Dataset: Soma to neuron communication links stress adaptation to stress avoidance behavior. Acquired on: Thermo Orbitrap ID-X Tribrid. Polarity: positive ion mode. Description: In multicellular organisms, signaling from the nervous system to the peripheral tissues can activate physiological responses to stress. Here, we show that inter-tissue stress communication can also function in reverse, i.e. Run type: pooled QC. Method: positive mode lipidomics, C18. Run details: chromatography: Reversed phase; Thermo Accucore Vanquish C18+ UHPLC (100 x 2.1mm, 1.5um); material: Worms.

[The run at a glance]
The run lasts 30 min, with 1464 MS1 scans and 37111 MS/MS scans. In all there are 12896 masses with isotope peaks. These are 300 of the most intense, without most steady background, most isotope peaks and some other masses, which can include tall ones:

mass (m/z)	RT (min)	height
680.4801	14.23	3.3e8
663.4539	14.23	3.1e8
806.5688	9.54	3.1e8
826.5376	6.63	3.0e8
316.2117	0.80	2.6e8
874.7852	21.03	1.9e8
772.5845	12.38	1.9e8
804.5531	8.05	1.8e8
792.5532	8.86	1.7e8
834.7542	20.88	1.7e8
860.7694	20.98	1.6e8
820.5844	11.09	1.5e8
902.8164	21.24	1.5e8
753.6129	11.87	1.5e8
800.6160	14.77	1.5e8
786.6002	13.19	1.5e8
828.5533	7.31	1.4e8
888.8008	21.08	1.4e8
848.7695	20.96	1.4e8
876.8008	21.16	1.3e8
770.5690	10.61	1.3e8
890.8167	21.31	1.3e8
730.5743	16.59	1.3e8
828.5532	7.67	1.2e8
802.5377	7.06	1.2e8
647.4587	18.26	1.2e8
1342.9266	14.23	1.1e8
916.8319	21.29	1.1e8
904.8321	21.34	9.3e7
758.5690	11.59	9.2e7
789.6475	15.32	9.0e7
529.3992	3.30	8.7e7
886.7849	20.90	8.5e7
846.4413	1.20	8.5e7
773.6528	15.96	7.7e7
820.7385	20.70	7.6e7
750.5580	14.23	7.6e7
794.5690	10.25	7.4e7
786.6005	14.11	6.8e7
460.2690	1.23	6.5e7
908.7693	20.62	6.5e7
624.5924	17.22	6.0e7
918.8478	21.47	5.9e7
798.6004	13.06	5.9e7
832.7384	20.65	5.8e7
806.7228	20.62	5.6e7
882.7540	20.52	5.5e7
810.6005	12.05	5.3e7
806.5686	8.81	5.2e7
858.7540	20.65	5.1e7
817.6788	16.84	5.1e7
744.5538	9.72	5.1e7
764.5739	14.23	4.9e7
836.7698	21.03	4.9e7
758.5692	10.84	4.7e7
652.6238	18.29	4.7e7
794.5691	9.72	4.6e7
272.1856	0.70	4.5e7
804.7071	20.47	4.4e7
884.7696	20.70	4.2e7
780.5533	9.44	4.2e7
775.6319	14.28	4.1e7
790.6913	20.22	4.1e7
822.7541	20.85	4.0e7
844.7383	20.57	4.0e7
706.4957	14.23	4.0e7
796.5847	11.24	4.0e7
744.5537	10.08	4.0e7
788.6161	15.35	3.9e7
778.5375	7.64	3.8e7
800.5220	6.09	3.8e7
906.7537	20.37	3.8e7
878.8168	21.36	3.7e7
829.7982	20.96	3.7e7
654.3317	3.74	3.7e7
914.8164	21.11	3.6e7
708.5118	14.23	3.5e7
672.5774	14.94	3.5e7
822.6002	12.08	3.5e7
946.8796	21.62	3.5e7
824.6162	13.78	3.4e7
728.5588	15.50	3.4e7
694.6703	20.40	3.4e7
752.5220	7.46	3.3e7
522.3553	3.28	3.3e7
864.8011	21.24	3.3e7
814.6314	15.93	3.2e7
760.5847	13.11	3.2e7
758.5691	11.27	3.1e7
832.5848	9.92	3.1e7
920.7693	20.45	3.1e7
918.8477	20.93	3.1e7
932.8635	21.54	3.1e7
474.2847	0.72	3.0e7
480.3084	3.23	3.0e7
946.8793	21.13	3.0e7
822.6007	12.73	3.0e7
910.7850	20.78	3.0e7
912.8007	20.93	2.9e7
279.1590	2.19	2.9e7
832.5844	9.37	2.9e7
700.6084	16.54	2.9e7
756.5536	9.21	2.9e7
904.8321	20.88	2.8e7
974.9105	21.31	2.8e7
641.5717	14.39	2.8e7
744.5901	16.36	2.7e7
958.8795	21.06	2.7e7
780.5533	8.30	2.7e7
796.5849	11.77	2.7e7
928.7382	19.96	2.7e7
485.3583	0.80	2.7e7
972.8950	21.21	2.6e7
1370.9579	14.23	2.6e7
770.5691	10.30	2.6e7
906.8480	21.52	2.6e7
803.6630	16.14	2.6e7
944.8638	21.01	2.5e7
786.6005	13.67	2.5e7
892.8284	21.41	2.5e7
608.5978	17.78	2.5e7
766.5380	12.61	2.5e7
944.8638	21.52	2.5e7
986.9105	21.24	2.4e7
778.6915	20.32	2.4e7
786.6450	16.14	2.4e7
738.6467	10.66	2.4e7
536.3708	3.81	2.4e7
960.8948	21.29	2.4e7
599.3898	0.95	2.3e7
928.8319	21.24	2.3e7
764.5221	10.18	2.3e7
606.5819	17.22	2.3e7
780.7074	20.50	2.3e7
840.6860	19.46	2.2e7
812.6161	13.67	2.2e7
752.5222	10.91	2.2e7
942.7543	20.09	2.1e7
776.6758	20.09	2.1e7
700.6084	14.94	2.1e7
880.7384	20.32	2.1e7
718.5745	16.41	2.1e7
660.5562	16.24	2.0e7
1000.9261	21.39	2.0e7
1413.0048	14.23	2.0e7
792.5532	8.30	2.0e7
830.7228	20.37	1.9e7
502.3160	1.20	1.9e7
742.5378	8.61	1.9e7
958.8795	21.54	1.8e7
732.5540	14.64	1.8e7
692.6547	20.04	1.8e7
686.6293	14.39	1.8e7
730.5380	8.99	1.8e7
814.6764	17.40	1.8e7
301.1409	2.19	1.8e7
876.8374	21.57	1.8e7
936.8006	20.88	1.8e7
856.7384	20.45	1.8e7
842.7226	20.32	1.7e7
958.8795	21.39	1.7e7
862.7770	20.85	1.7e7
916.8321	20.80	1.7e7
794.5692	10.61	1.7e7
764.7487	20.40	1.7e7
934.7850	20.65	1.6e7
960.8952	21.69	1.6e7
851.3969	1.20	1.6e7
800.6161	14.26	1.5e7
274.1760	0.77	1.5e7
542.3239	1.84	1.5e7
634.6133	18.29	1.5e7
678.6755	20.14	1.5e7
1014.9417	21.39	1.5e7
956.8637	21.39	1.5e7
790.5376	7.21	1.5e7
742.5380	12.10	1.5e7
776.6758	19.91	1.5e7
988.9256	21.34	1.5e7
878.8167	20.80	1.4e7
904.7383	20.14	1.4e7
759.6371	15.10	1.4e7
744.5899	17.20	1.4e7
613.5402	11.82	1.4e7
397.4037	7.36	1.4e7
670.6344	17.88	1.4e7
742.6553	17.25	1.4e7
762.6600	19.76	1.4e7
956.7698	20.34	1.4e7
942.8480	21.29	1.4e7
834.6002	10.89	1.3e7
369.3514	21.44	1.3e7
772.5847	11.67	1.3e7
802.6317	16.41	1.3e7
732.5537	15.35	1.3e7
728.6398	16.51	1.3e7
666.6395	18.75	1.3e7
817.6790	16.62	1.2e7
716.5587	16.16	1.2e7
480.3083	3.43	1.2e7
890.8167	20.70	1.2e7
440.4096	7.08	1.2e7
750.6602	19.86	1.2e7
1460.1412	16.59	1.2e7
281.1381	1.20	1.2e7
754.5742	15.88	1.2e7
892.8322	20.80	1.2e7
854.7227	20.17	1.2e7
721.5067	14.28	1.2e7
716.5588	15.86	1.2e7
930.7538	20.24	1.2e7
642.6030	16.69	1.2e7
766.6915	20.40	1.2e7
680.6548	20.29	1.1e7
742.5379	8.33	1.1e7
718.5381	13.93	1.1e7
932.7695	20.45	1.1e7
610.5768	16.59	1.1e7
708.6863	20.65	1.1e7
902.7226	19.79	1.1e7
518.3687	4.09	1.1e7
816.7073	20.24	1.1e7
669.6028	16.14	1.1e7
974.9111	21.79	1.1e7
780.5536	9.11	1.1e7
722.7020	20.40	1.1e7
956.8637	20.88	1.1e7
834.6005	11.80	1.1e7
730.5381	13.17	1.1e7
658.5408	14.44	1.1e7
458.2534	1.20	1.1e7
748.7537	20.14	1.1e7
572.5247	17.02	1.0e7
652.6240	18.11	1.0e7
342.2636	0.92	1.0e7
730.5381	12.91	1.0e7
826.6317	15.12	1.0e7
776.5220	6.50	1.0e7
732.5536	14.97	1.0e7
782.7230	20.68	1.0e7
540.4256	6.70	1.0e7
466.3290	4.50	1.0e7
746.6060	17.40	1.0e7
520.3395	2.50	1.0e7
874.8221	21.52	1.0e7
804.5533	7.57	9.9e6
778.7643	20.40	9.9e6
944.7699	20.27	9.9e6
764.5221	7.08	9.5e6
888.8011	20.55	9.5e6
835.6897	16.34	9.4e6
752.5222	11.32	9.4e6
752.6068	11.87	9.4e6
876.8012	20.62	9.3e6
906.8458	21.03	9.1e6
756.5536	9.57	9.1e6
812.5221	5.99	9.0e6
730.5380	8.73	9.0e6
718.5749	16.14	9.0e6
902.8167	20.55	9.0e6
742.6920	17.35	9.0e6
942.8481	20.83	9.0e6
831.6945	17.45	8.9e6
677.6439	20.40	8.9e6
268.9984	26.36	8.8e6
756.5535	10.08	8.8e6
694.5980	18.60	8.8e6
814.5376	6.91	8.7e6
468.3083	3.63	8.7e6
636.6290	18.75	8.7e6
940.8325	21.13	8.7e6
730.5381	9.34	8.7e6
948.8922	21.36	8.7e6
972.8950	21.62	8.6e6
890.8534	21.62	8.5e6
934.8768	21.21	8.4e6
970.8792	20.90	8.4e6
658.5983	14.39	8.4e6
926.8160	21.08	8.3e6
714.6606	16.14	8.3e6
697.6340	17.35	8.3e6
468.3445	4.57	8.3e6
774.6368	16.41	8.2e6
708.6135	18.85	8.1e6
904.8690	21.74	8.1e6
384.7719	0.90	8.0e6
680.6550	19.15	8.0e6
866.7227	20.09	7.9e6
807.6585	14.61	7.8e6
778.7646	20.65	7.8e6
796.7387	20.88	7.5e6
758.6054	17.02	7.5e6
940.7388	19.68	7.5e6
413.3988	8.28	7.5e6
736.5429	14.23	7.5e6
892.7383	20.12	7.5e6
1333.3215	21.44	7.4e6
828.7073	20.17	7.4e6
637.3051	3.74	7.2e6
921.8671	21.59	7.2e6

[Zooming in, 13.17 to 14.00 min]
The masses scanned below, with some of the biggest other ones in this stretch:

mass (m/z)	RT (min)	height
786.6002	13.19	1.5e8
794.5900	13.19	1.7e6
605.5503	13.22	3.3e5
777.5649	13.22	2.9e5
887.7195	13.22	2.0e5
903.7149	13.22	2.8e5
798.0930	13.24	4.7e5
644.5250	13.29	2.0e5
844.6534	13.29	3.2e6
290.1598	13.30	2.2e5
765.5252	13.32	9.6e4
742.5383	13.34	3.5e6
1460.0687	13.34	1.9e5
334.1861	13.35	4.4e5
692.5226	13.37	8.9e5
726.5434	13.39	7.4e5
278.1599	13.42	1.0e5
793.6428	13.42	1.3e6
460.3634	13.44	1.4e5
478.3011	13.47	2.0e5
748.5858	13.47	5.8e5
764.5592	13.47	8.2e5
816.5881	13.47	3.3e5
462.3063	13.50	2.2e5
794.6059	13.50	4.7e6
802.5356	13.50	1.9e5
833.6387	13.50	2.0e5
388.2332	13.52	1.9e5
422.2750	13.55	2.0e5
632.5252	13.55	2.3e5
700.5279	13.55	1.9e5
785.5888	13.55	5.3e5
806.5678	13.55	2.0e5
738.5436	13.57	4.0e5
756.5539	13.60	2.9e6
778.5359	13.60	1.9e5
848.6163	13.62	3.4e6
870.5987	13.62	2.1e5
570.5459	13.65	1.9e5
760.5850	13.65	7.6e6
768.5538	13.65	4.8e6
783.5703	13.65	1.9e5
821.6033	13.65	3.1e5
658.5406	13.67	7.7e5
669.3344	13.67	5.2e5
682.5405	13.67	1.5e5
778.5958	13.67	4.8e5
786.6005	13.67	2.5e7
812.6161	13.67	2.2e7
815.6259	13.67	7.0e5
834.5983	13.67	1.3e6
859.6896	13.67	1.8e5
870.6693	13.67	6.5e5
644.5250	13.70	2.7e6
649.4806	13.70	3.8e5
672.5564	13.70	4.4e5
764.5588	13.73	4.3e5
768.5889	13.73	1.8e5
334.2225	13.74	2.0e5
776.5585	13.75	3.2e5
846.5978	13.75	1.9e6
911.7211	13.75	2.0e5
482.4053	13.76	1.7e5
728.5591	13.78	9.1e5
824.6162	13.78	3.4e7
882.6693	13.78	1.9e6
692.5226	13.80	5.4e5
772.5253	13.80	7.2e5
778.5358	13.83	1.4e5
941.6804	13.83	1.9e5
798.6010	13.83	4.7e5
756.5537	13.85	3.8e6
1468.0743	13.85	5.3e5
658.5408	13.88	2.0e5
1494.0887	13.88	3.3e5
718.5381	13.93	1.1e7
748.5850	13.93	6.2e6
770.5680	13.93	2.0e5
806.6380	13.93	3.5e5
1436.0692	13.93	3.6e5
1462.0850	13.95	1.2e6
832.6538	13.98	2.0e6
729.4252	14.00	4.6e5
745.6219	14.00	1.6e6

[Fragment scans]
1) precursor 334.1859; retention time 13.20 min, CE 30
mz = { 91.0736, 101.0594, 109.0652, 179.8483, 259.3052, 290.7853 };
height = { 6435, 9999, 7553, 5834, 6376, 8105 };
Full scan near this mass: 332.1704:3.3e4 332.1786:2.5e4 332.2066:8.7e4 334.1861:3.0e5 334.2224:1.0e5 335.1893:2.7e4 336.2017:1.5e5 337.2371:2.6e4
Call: Ion formula C15H28NO7+; adduct and structure open. A better scan would help confirm this. Some main peaks are unassigned, so the spectrum may be mixed.

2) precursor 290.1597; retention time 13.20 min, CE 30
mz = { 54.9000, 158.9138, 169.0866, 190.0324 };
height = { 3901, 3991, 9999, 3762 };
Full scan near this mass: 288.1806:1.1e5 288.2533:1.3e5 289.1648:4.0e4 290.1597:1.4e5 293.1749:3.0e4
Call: Ion formula C13H24NO6+; adduct and structure open. A better scan would help confirm this. Some main peaks are unassigned, so the spectrum may be mixed.

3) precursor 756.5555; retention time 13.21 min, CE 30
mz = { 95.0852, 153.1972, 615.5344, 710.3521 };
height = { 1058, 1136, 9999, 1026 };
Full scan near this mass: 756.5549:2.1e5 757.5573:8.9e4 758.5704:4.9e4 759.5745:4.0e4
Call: Ion formula C42H79NO8P+; adduct and structure open. Class: Glycerophospholipids. A better scan would help confirm this.

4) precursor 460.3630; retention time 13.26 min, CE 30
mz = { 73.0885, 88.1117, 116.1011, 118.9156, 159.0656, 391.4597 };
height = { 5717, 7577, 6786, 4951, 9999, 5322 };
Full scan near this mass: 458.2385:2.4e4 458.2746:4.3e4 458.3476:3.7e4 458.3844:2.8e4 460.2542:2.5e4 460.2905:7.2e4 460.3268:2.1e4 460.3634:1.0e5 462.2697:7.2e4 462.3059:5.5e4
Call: Ion formula C25H50NO6+; adduct and structure open. A better scan would help confirm this. The spectrum may be mixed.

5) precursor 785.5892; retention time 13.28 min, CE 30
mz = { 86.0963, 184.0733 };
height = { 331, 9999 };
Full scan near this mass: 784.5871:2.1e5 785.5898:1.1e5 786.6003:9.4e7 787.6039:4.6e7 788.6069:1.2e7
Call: Ion C44H83NO8P+, likely [M+H]+ of C44H82NO8P; structure open. Class: Glycerophospholipids. The selected precursor is its M+1 isotope peak. The spectrum may be mixed.

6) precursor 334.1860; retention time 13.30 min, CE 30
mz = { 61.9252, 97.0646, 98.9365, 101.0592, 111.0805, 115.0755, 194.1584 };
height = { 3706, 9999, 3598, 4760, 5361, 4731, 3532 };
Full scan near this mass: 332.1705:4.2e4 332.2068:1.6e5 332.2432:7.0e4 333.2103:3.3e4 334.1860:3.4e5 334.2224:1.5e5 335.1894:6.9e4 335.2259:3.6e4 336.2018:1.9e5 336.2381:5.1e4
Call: Ion formula C15H28NO7+; adduct and structure open. A better scan would help confirm this.

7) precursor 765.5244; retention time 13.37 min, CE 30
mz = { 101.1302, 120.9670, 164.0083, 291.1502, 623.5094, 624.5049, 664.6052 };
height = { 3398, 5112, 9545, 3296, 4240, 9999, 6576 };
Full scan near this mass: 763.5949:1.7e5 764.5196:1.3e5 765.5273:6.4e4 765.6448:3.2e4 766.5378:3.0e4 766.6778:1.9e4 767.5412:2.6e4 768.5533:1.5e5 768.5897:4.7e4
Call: Best ion formula, uncertain: C41H76NNaO8P+. The selected precursor is its M+1 isotope peak.

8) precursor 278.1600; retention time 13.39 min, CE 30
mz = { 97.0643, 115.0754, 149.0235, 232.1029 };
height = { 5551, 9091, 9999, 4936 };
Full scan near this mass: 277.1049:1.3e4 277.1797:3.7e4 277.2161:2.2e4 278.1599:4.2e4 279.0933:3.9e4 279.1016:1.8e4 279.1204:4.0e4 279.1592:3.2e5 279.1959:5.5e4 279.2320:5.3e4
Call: Best ion formula, uncertain: C12H24NO6+. This spectrum alone may not be enough to confirm it.

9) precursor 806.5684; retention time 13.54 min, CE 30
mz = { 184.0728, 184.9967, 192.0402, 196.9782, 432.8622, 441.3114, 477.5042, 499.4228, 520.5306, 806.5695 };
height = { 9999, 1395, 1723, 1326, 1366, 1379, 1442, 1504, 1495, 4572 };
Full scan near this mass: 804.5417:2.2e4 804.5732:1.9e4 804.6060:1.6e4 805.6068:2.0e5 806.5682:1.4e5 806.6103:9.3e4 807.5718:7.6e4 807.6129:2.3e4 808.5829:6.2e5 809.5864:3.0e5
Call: Ion formula C44H82NNaO8P+; adduct and structure open. Class: Glycerophospholipids. This ion alone may not settle the call.

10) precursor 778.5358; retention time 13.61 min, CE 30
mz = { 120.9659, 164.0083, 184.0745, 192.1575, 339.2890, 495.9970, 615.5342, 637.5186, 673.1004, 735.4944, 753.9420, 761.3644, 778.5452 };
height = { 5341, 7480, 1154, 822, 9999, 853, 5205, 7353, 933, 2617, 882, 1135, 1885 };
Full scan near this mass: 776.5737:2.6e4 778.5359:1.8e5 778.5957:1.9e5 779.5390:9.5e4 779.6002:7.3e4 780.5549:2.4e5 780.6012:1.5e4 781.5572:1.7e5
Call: Ion formula C42H78NNaO8P+; adduct and structure open. Class: Glycerophospholipids.

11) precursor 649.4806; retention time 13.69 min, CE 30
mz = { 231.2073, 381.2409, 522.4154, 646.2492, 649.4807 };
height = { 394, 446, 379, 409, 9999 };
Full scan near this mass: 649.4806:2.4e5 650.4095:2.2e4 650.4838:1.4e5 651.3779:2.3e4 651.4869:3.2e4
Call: Best ion formula, uncertain: C40H66NaO5+.

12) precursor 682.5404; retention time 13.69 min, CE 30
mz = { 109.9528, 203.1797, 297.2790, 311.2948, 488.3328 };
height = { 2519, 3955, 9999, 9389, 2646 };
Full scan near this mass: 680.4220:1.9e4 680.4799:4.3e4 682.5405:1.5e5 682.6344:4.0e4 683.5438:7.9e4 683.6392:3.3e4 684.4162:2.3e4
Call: Best ion formula, uncertain: C43H72NO5+.

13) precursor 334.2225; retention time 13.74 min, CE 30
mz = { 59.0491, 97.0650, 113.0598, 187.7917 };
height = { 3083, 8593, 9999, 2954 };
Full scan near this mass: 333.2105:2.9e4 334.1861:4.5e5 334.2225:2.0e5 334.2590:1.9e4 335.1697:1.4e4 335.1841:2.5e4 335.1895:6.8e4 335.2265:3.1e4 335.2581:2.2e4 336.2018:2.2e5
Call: Ion formula C16H32NO6+; adduct and structure open.

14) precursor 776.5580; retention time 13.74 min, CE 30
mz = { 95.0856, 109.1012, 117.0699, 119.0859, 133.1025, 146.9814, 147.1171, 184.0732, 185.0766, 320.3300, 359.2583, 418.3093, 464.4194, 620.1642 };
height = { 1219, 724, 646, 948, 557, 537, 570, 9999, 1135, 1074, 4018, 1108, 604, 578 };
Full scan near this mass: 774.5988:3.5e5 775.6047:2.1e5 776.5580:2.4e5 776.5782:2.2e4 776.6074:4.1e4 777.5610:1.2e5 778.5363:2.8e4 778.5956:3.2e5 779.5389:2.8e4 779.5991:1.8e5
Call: Ion formula C45H79NO7P+; adduct and structure open. Class: Glycerophospholipids.

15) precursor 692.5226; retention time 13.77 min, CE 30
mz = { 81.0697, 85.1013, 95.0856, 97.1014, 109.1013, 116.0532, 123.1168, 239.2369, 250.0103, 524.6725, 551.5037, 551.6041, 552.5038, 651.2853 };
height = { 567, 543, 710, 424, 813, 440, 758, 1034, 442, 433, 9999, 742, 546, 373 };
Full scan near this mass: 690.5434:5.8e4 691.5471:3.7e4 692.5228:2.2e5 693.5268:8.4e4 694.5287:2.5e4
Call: Lipid: PE 32:0 (C37H74NO8P, [M+H]+). Only the total of carbons and double bonds is known.

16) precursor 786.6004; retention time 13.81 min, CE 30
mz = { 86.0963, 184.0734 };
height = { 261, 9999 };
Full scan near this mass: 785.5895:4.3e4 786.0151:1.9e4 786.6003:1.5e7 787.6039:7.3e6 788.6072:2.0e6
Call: Ion formula C44H85NO8P+; adduct and structure open. Class: Glycerophospholipids.

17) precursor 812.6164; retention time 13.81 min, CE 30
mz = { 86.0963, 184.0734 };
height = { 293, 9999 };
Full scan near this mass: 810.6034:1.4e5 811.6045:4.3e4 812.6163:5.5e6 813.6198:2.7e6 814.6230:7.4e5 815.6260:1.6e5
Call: [M+H]+ of PC 38:3, C46H86NO8P.

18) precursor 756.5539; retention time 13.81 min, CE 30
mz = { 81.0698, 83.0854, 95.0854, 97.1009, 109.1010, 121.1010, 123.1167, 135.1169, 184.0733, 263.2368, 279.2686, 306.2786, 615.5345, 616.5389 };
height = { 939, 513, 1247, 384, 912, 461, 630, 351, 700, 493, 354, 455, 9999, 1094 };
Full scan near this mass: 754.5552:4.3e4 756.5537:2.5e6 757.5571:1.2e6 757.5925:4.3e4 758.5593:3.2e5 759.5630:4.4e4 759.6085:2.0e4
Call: Ion formula C42H79NO8P+; adduct and structure open. Class: Glycerophospholipids.

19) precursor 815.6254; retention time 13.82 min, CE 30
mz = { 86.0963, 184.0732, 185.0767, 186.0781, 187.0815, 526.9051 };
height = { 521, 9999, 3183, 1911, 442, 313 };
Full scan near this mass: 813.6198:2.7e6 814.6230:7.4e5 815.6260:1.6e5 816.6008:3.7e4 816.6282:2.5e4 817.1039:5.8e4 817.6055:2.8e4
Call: Best ion formula, uncertain: C45H88N2O8P+.

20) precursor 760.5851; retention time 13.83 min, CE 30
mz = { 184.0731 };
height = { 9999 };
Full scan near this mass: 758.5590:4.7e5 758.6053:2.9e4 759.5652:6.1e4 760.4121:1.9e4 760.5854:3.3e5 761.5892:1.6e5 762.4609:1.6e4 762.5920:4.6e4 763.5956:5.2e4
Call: phosphatidylcholine; PC 34:1; C42H82NO8P; [M+H]+. Sum composition; the individual chains are not resolved.

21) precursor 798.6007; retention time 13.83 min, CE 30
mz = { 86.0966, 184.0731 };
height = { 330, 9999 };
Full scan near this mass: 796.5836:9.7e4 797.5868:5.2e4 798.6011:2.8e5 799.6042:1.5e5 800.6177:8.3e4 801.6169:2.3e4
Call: Ion formula C45H85NO8P+; adduct and structure open. Class: Glycerophospholipids.

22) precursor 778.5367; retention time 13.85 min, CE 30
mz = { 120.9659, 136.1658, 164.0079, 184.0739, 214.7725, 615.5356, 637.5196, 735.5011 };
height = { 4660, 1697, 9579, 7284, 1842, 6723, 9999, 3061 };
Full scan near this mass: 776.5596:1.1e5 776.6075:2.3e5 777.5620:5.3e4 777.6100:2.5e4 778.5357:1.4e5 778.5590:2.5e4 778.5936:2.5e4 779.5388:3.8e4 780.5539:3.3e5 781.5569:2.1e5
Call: Ion formula C42H78NNaO8P+; adduct and structure open. Class: Glycerophospholipids.

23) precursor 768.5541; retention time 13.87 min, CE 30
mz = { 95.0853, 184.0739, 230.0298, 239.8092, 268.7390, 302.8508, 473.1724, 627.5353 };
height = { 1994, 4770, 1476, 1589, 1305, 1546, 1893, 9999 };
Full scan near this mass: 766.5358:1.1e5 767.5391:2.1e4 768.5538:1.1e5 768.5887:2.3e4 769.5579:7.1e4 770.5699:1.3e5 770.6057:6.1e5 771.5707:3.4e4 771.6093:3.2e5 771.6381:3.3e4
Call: Ion formula C43H79NO8P+; adduct and structure open. Class: Glycerophospholipids.

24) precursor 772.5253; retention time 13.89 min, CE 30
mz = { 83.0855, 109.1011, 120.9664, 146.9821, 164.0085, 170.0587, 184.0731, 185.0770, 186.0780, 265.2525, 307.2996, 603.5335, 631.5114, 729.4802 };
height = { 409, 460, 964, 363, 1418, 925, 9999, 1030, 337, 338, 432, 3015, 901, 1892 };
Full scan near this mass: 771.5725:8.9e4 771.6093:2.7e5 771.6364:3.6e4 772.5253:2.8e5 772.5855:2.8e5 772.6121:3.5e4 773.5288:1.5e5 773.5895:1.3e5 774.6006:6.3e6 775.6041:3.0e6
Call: Ion formula C43H76NNaO7P+; adduct and structure open. Class: Glycerophospholipids. This ion alone may not settle the call.

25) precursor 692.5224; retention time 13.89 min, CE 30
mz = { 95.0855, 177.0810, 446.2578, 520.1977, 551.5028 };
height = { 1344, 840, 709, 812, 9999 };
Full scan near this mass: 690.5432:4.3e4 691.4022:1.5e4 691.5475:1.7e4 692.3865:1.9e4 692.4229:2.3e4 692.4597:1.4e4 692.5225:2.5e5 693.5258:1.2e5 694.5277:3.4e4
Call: Fragments are those of a phosphatidylethanolamine. Mass fits PE 32:0, C37H74NO8P, as [M+H]+. Only the total of carbons and double bonds is known.

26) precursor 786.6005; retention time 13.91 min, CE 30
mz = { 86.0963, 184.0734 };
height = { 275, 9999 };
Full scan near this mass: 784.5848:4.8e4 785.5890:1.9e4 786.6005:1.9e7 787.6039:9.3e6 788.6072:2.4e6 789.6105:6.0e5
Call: Ion formula C44H85NO8P+; adduct and structure open. Class: Glycerophospholipids.

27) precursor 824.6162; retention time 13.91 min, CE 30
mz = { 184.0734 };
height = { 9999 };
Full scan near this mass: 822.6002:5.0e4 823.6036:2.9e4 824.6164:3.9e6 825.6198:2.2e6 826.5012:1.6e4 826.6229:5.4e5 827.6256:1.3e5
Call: Ion C47H87NO8P+, likely [M+H]+ of C47H86NO8P; structure open. Class: Glycerophospholipids.

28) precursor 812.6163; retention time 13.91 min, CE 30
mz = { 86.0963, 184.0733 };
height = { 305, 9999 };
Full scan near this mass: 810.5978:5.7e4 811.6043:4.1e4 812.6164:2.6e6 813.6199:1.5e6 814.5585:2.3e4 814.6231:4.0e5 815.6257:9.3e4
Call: [M+H]+ of PC 38:3, C46H86NO8P.

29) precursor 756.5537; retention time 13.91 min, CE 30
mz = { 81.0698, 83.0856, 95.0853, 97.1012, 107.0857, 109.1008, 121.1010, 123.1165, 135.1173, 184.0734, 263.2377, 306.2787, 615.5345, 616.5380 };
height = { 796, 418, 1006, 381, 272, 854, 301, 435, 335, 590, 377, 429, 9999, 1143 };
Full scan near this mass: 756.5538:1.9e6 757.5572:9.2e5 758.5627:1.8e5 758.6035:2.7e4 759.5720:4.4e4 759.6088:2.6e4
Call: Ion formula C42H79NO8P+; adduct and structure open. Class: Glycerophospholipids.

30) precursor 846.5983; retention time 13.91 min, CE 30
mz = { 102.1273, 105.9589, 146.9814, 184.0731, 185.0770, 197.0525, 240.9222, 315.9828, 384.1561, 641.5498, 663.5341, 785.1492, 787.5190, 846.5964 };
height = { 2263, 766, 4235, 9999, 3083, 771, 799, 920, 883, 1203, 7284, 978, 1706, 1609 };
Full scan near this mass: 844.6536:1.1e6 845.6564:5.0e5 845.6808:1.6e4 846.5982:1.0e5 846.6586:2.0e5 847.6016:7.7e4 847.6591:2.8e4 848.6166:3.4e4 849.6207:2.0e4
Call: Appears at about the same time as scan 27, and the two masses fit one molecule, C47H86NO8P, as [M+H]+ there and [M+Na]+ here. The ion is then C47H86NNaO8P+.

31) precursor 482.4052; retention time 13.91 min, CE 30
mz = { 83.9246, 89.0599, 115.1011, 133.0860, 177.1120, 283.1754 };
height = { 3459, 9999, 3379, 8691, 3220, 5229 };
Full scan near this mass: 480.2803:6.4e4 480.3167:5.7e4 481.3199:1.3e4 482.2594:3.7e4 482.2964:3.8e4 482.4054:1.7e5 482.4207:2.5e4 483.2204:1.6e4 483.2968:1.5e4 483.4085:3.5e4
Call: Ion C25H56NO7+, likely [M+NH4]+ of C25H52O7; structure open. Class: Organooxygen compounds.
Candidates for C25H52O7 [M+NH4]+, with the chance of each:
  CCCCCCCCCCCCCOCCOCCOCCOCCOCCOCCO, p=0.28
  CCCCCCCCCCCC(C)OCCOCCOCCOCCOCCOCCO (in silico), p=0.06
  something else, p=0.66

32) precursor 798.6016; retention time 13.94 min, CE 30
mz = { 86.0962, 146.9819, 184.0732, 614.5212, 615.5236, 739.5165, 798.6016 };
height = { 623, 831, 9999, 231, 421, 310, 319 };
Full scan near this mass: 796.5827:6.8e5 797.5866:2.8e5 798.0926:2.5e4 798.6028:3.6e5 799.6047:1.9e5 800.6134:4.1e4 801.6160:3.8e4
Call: Best ion formula, uncertain: C45H85NO8P+.

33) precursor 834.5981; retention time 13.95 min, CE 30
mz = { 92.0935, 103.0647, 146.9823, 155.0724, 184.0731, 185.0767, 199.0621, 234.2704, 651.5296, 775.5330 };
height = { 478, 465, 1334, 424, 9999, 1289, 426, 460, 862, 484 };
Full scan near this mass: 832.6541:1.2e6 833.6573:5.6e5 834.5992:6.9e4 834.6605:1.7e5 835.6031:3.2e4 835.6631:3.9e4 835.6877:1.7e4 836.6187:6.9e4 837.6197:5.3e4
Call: Ion formula C46H86NNaO8P+; adduct and structure open. Class: Glycerophospholipids. This ion alone may not settle the call.

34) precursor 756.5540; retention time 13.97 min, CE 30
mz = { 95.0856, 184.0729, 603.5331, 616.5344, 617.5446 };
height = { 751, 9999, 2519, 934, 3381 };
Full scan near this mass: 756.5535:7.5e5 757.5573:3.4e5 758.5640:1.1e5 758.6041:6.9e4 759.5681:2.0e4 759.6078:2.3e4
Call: Level 3: PC 34:3 | C42H78NO8P | [M+H]+. Only the total of carbons and double bonds is known.

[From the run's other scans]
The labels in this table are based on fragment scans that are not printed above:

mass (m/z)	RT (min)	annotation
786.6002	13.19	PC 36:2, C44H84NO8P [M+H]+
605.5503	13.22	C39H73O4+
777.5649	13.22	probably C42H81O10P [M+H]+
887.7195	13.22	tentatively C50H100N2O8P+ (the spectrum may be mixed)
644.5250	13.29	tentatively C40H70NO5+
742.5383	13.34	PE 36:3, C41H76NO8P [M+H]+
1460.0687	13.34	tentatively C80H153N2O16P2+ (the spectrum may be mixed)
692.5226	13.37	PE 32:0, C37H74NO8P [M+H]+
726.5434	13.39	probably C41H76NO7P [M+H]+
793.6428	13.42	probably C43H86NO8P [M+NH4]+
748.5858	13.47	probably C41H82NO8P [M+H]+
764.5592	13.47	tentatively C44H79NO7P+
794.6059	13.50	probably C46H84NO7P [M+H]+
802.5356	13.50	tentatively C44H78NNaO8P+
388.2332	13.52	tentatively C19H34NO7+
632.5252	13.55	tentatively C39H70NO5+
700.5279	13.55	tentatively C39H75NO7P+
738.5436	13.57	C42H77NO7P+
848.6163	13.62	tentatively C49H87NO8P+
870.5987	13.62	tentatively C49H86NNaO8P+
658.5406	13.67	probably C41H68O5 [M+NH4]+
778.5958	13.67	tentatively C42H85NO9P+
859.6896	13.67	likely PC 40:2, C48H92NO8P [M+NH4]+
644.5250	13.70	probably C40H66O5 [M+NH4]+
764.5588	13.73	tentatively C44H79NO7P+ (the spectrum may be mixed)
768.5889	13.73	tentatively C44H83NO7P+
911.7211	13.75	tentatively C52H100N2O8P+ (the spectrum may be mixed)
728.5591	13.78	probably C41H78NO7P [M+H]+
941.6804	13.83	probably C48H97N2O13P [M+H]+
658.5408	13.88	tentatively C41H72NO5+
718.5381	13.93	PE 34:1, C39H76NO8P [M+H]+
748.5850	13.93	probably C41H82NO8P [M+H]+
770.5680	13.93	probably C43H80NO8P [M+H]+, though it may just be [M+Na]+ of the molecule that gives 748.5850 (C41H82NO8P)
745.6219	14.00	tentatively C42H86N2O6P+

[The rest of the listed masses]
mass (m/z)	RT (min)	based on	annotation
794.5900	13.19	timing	probably [M+NH4]+ of the molecule that gives 777.5649 (C42H81O10P)
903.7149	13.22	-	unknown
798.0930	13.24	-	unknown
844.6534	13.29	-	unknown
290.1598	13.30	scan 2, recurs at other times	probably C13H24NO6+ (the spectrum may be mixed) (perhaps background, or a peak's tail)
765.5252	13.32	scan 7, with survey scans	probably an isotope peak of 764.5207
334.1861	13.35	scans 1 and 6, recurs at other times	probably C15H28NO7+ (the spectrum may be mixed) (perhaps background, or a peak's tail)
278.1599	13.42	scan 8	tentatively C12H24NO6+
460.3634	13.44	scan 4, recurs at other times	probably C25H50NO6+ (the spectrum may be mixed) (perhaps background, or a peak's tail)
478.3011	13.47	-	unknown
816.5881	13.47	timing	probably [M+Na]+ of the molecule that gives 794.6059 (C46H84NO7P)
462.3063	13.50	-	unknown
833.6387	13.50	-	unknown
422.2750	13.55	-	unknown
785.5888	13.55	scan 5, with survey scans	probably an isotope peak of 784.5855
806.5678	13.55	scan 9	probably C44H82NNaO8P+
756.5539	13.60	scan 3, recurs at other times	probably C42H79NO8P+ (perhaps background, or a peak's tail)
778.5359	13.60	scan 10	C42H78NNaO8P+
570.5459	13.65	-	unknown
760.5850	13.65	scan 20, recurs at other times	PC 34:1, C42H82NO8P [M+H]+ (perhaps background, or a peak's tail)
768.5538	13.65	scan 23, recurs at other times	C43H79NO8P+ (perhaps background, or a peak's tail)
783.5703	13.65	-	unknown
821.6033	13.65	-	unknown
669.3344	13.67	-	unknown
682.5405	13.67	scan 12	tentatively C43H72NO5+
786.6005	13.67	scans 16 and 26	C44H85NO8P+
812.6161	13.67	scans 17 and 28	PC 38:3, C46H86NO8P [M+H]+
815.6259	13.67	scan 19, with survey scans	probably an isotope peak of 812.6161, and not the ion that its scan alone suggests
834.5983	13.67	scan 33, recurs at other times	probably C46H86NNaO8P+ (perhaps background, or a peak's tail)
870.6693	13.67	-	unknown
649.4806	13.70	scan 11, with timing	probably [M+Na]+ of the molecule that gives 644.5250 (C40H66O5)
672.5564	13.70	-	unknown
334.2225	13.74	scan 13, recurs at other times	C16H32NO6+ (perhaps background, or a peak's tail)
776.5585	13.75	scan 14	C45H79NO7P+
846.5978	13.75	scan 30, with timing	probably [M+Na]+ of the molecule that gives 824.6162 (C47H86NO8P)
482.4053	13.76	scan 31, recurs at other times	probably C25H52O7 [M+NH4]+ (perhaps background, or a peak's tail)
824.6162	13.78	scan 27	probably C47H86NO8P [M+H]+
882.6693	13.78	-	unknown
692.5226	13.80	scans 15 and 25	PE 32:0, C37H74NO8P [M+H]+
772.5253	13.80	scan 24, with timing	probably C43H76NNaO7P+, though it may just be [M+2Na-H]+ of the molecule that gives 728.5591 (C41H78NO7P)
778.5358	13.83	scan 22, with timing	probably [M+Na]+ of the molecule that gives 756.5537 (PC 34:3)
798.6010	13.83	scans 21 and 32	C45H85NO8P+
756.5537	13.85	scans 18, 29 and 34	PC 34:3, C42H78NO8P [M+H]+
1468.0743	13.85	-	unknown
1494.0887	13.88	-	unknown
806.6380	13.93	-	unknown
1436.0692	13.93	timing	probably [2M+H]+ of the molecule that gives 718.5381 (PE 34:1)
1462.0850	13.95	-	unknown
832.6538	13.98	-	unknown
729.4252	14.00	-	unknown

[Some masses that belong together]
- At 13.22 min, 2 masses probably come from one molecule, C42H81O10P: 777.5649 [M+H]+ and 794.5900 [M+NH4]+.
- At 13.50 min, 2 masses probably come from one molecule, C46H84NO7P: 794.6059 [M+H]+ and 816.5881 [M+Na]+.
- At 13.70 min, 2 masses probably come from one molecule, C40H66O5: 644.5250 [M+NH4]+ and 649.4806 [M+Na]+.
- At 13.78 min, 2 masses probably come from one molecule, C47H86NO8P: 824.6162 [M+H]+ and 846.5978 [M+Na]+.
- At 13.85 min, 2 masses probably come from one molecule, PC 34:3 (C42H78NO8P): 756.5537 [M+H]+ and 778.5358 [M+Na]+.
- At 13.93 min, 2 masses probably come from one molecule, PE 34:1 (C39H76NO8P): 718.5381 [M+H]+ and 1436.0692 [2M+H]+.